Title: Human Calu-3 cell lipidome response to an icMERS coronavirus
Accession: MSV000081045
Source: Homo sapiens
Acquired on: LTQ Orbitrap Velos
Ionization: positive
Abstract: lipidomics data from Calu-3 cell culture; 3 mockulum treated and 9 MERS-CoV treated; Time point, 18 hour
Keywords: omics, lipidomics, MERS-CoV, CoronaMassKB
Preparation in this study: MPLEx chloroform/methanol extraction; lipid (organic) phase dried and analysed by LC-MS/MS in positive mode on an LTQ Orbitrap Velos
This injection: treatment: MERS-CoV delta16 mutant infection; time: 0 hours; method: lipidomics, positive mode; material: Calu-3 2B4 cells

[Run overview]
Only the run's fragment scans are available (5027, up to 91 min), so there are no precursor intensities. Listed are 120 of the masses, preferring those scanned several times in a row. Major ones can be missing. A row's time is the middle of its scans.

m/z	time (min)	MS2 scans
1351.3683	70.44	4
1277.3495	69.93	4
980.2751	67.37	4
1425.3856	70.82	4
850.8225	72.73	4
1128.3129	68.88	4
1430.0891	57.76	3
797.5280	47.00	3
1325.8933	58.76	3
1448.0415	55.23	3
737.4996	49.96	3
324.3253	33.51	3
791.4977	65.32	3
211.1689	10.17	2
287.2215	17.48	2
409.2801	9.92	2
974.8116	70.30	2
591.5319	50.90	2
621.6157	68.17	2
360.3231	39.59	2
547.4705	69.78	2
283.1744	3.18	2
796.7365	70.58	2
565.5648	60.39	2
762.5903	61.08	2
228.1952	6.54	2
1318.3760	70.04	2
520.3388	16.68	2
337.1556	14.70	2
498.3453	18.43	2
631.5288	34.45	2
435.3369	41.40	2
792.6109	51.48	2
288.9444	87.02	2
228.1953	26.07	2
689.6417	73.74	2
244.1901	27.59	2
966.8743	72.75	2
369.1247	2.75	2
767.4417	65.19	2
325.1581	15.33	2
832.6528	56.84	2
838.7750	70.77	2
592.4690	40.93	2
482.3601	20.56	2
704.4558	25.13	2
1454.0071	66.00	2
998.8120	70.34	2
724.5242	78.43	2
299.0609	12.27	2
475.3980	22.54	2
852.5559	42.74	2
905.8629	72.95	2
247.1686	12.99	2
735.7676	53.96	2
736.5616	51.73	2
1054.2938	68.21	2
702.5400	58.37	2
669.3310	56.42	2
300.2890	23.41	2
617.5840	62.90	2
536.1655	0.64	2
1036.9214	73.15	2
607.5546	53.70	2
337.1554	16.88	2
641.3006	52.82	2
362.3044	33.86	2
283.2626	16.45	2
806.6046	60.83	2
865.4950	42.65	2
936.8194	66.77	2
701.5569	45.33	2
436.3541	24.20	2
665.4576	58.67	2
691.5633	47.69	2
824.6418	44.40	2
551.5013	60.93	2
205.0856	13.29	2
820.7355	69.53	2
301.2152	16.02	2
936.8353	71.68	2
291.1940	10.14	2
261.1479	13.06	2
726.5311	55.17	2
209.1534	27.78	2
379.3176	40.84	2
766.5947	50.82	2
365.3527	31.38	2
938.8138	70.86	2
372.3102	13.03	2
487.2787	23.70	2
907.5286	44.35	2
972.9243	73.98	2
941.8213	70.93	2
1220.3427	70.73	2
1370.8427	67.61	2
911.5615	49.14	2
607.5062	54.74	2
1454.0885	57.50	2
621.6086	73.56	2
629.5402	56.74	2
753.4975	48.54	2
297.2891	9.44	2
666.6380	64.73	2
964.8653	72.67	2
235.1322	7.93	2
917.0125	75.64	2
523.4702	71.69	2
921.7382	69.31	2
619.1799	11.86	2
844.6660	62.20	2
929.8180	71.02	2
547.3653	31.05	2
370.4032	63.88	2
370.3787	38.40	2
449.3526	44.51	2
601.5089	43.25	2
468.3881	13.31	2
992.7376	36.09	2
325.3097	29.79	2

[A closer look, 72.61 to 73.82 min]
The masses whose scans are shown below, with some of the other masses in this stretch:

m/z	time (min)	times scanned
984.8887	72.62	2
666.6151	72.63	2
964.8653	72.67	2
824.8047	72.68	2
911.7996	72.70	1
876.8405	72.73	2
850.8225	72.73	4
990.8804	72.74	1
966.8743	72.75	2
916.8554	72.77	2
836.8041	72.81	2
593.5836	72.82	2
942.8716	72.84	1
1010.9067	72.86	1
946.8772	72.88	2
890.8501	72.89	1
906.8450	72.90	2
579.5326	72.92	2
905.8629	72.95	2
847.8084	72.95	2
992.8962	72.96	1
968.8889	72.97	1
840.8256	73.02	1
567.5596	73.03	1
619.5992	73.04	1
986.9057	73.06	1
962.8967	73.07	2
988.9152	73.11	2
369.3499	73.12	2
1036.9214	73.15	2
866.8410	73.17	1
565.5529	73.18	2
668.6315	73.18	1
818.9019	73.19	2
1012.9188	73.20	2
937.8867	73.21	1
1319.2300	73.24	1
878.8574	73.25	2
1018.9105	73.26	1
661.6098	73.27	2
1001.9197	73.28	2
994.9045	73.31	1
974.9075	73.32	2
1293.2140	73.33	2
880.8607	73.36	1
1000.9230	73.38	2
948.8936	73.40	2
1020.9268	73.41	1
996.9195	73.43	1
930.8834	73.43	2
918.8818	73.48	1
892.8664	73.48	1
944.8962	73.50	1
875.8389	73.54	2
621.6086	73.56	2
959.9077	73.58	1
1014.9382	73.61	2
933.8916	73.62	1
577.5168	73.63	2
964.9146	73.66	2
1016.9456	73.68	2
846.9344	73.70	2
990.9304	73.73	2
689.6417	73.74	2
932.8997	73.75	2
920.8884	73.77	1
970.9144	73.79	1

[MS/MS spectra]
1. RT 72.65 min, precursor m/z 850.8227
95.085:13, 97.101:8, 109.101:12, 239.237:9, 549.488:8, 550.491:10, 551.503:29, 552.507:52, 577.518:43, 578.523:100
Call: Best ion formula, uncertain: C54H108NO5+.

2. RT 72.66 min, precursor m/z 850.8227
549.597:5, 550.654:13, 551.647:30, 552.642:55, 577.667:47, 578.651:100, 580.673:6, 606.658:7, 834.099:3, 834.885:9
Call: Best ion formula, uncertain: C54H108NO5+. This scan alone may not settle the call.

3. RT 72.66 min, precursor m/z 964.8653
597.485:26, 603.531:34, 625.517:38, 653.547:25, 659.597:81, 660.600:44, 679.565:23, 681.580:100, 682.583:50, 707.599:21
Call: Best ion formula, uncertain: C63H114NO5+. This scan alone may not settle the call. (p = 0.73).
Peak formulas, by exact mass: 597.485 C39H65O4+ | 625.517 C41H69O4+ | 659.597 C43H79O4+ | 679.565 C45H75O4+ | 681.580 C45H77O4+ | 707.599 C47H79O4+

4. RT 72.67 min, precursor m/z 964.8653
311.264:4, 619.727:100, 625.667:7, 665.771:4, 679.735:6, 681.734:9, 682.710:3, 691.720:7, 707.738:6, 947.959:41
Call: Best ion formula, uncertain: C63H114NO5+. This scan alone may not settle the call.

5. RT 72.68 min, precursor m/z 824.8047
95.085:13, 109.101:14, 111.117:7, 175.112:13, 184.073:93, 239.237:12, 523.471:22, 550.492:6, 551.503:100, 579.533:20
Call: Small ions: 111.117 C8H15+, 109.101 C8H13+, 95.085 C7H11+. Formula: undetermined. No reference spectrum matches.

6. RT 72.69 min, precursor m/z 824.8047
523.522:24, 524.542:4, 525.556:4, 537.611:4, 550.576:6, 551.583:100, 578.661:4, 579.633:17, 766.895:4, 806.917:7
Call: Best ion formula, uncertain: C52H106NO5+. This scan alone may not settle the call.

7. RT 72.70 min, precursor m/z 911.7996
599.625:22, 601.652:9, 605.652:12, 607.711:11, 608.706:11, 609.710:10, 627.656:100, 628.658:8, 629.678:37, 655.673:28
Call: Best ion formula, uncertain: C54H107N2O8+. (p = 0.53).
Peak formulas, by exact mass: 599.625 C41H79N2+ | 627.656 C43H83N2+

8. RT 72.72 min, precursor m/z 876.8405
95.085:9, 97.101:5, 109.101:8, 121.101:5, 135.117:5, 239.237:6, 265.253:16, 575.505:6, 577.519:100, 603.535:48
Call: Small ions: 135.117 C10H15+, 121.101 C9H13+, 109.101 C8H13+, 97.101 C7H13+, 95.085 C7H11+. Formula: undetermined. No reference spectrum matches.

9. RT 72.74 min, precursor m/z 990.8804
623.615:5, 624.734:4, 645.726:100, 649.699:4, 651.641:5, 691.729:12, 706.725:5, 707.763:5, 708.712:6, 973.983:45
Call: Best ion formula, uncertain: C65H116NO5+.
Peak formulas, by exact mass: 623.615 C44H79O+ | 645.726 C46H93+ | 651.641 C46H83O+ | 706.725 C50H92N+ | 707.763 C48H99O2+

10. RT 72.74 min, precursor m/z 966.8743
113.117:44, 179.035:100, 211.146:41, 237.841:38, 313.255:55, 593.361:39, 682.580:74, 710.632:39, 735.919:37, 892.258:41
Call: Best ion formula, uncertain: C63H114NO5+. The selected precursor is its M+2 isotope peak.

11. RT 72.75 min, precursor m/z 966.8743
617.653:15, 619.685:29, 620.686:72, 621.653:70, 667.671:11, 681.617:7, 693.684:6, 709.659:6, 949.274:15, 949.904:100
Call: Best ion formula, uncertain: C63H114NO5+. The selected precursor is its M+2 isotope peak.

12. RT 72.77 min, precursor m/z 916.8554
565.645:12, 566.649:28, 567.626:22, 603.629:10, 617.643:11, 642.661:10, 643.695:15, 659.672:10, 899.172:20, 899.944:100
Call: Best ion formula, uncertain: C59H112NO5+. The selected precursor is its M+2 isotope peak.

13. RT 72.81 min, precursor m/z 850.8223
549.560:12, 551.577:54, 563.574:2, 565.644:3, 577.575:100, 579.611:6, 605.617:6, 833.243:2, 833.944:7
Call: Best ion formula, uncertain: C54H108NO5+. This scan alone may not settle the call.

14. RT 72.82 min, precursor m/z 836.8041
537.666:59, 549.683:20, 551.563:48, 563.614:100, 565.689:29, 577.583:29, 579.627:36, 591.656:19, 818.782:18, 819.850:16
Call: Best ion formula, uncertain: C53H106NO5+.

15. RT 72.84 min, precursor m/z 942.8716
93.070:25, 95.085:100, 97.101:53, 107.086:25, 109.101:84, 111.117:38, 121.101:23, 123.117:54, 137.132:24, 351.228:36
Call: Small ions: 137.132 C10H17+, 123.117 C9H15+, 121.101 C9H13+, 111.117 C8H15+, 109.101 C8H13+, 107.086 C8H11+, 97.101 C7H13+, 95.085 C7H11+, 93.070 C7H9+. Formula: undetermined. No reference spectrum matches.

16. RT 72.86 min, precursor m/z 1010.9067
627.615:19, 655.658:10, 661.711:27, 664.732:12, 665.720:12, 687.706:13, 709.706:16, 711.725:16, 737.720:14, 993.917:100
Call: Best ion formula, uncertain: C65H120NO6+. (p = 0.79).
Peak formulas, by exact mass: 655.658 C42H87O4+ | 664.732 C45H94NO+ | 665.720 C45H93O2+ | 709.706 C46H93O4+ | 711.725 C46H95O4+ | 737.720 C51H93O2+

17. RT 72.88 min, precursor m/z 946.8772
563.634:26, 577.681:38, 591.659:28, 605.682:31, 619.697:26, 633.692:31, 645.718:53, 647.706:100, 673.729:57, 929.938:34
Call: Best ion formula, uncertain: C60H116NO6+.

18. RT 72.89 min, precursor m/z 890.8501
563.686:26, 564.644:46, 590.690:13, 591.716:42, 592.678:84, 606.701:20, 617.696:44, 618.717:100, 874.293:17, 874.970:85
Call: Best ion formula, uncertain: C57H112NO5+.

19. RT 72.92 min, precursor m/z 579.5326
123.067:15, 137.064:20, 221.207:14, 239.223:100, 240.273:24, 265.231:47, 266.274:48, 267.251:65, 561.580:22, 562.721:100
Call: Composition C37H71O4+; not identified further. This scan alone may not settle the call.

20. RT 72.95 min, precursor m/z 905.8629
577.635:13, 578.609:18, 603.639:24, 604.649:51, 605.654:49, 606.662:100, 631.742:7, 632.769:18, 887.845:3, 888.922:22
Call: Best ion formula, uncertain: C57H113N2O5+. This scan alone may not settle the call.

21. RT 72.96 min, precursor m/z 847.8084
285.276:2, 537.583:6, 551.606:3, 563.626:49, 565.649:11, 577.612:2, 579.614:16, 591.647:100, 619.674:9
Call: Best ion formula, uncertain: C55H107O5+.
Peak formulas, by exact mass: 591.647 C41H83O+ | 619.674 C43H87O+

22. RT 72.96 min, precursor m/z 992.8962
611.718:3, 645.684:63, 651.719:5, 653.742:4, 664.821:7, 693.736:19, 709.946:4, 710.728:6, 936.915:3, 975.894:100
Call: Best ion formula, uncertain: C65H118NO5+. Another ion of the same compound would help confirm this. (p = 0.59).
Peak formulas, by exact mass: 975.894 C65H117NO4+•

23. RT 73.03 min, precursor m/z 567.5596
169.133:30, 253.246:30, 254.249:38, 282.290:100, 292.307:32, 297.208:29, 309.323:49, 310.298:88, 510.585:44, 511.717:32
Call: Best ion formula, uncertain: C39H71N2+. This scan alone may not settle the call.

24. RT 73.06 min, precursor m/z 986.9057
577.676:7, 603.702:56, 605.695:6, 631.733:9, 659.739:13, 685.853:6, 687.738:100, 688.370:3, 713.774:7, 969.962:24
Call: Composition C63H120NO6+; not identified further. This scan alone may not settle the call. (p = 0.92).
Peak formulas, by exact mass: 605.695 C43H89+ | 687.738 C48H95O+

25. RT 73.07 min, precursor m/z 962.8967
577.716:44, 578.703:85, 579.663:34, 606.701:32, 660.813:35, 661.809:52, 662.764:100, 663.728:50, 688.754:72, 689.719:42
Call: Best ion formula, uncertain: C61H118NO6+. The selected precursor is its M+2 isotope peak.

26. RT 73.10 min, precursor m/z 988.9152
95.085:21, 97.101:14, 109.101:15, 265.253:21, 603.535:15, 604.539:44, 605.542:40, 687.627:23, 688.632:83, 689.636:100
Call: Best ion formula, uncertain: C63H120NO6+. The selected precursor is its M+2 isotope peak.

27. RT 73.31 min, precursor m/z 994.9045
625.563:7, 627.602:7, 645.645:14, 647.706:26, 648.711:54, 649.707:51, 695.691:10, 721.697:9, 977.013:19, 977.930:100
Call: Best ion formula, uncertain: C65H118NO5+. The selected precursor is its M+2 isotope peak.

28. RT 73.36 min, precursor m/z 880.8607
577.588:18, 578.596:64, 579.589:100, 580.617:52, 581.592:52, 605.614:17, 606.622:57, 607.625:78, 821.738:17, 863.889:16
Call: Best ion formula, uncertain: C56H112NO5+. The selected precursor is its M+2 isotope peak.

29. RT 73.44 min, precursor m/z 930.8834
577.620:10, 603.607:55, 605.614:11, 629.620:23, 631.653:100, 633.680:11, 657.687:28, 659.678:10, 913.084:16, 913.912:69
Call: Best ion formula, uncertain: C60H116NO5+.

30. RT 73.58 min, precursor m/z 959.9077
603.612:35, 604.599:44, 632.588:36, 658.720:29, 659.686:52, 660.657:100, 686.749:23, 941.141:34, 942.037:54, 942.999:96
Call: Best ion formula, uncertain: C61H119N2O5+. Another ion of the same compound would help confirm this.

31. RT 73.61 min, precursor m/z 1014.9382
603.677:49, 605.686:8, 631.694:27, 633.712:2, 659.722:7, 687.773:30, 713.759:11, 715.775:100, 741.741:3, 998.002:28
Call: Best ion formula, uncertain: C65H124NO6+. This scan alone may not settle the call.

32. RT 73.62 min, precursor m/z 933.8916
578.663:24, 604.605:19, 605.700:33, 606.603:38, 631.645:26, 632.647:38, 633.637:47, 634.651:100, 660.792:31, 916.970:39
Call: Best ion formula, uncertain: C59H117N2O5+. This scan alone may not settle the call. (p = 0.75).
Peak formulas, by exact mass: 578.663 C40H84N+ | 604.605 C40H78NO2+ | 634.651 C42H84NO2+

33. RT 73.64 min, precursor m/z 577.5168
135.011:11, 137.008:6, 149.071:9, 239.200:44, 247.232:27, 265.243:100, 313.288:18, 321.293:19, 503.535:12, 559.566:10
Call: Best ion formula, uncertain: C37H69O4+. This scan alone may not settle the call.

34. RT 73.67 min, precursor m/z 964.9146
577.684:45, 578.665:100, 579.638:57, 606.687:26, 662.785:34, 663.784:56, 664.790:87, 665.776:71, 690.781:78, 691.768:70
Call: Best ion formula, uncertain: C61H120NO6+. The selected precursor is its M+2 isotope peak.

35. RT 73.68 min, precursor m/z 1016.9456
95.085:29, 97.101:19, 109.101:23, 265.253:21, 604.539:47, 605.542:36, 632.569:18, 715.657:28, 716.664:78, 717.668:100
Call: Best ion formula, uncertain: C65H124NO6+. The selected precursor is its M+2 isotope peak.

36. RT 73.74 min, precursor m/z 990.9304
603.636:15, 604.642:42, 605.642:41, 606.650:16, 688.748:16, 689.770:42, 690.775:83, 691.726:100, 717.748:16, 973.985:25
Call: Best ion formula, uncertain: C63H122NO6+. The selected precursor is its M+2 isotope peak.

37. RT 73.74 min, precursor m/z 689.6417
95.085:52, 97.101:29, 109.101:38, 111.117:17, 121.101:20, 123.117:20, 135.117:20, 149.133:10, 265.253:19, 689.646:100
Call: Best ion formula, uncertain: C45H85O4+.
Peak formulas, by exact mass: 95.085 C7H11+ | 97.101 C7H13+ | 109.101 C8H13+ | 111.117 C8H15+ | 121.101 C9H13+ | 123.117 C9H15+ | 135.117 C10H15+ | 149.133 C11H17+ | 265.253 C18H33O+ | 689.646 C45H85O4+ precursor

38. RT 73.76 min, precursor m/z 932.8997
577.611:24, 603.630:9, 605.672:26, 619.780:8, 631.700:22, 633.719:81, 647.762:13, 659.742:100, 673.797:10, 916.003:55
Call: Best ion formula, uncertain: C60H118NO5+. This scan alone may not settle the call.

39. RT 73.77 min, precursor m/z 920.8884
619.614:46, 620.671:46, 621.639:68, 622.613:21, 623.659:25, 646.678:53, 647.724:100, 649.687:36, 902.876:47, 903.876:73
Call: Best ion formula, uncertain: C59H116NO5+. The selected precursor is its M+2 isotope peak.

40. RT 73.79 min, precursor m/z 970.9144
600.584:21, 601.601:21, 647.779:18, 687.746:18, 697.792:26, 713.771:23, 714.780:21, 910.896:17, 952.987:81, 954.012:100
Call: Best ion formula, uncertain: C63H120NO5+.

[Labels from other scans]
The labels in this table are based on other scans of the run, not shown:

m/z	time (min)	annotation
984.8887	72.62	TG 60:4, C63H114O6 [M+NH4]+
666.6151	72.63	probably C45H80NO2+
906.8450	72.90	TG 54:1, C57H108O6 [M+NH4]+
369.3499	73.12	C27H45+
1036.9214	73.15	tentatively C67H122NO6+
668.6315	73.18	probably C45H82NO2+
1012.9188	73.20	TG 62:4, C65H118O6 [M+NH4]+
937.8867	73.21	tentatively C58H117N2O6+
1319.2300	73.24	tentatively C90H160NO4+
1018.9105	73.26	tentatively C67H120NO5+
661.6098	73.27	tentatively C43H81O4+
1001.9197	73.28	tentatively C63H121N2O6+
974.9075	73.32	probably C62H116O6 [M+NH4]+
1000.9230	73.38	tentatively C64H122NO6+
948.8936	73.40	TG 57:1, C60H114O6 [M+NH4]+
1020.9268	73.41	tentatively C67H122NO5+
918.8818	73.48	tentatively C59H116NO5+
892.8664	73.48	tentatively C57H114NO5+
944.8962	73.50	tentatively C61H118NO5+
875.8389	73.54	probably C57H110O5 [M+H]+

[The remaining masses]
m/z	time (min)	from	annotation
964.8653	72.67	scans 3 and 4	tentatively C63H114NO5+
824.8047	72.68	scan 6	tentatively C52H106NO5+
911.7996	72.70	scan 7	tentatively C54H107N2O8+
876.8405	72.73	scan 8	not assigned
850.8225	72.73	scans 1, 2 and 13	tentatively C54H108NO5+
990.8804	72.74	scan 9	tentatively C65H116NO5+
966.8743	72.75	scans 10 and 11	perhaps an isotope peak of C63H114NO5+
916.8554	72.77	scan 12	perhaps an isotope peak of C59H112NO5+
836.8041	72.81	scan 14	tentatively C53H106NO5+
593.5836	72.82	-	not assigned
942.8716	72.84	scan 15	not assigned
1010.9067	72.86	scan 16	tentatively C65H120NO6+
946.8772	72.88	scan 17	tentatively C60H116NO6+
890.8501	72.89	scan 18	tentatively C57H112NO5+
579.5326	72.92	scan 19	probably C37H71O4+
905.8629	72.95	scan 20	tentatively C57H113N2O5+
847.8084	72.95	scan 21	tentatively C55H107O5+
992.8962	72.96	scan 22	tentatively C65H118NO5+
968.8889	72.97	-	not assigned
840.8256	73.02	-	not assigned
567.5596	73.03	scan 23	tentatively C39H71N2+
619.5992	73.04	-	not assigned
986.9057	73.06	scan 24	probably C63H120NO6+
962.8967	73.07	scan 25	perhaps an isotope peak of C61H118NO6+
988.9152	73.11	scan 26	perhaps an isotope peak of C63H120NO6+
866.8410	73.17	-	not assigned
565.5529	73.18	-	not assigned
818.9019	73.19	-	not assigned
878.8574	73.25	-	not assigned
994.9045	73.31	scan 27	perhaps an isotope peak of C65H118NO5+
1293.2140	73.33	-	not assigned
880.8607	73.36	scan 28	perhaps an isotope peak of C56H112NO5+
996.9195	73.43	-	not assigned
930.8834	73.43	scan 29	tentatively C60H116NO5+
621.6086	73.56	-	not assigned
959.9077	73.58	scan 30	tentatively C61H119N2O5+
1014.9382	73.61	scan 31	tentatively C65H124NO6+
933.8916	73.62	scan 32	tentatively C59H117N2O5+
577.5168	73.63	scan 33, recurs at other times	tentatively C37H69O4+ (perhaps background, or a peak's tail)
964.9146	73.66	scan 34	perhaps an isotope peak of C61H120NO6+
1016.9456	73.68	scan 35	perhaps an isotope peak of C65H124NO6+
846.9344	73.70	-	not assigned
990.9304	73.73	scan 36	perhaps an isotope peak of C63H122NO6+
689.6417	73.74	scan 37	tentatively C45H85O4+
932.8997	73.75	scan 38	tentatively C60H118NO5+
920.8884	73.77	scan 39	perhaps an isotope peak of C59H116NO5+
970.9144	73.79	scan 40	tentatively C63H120NO5+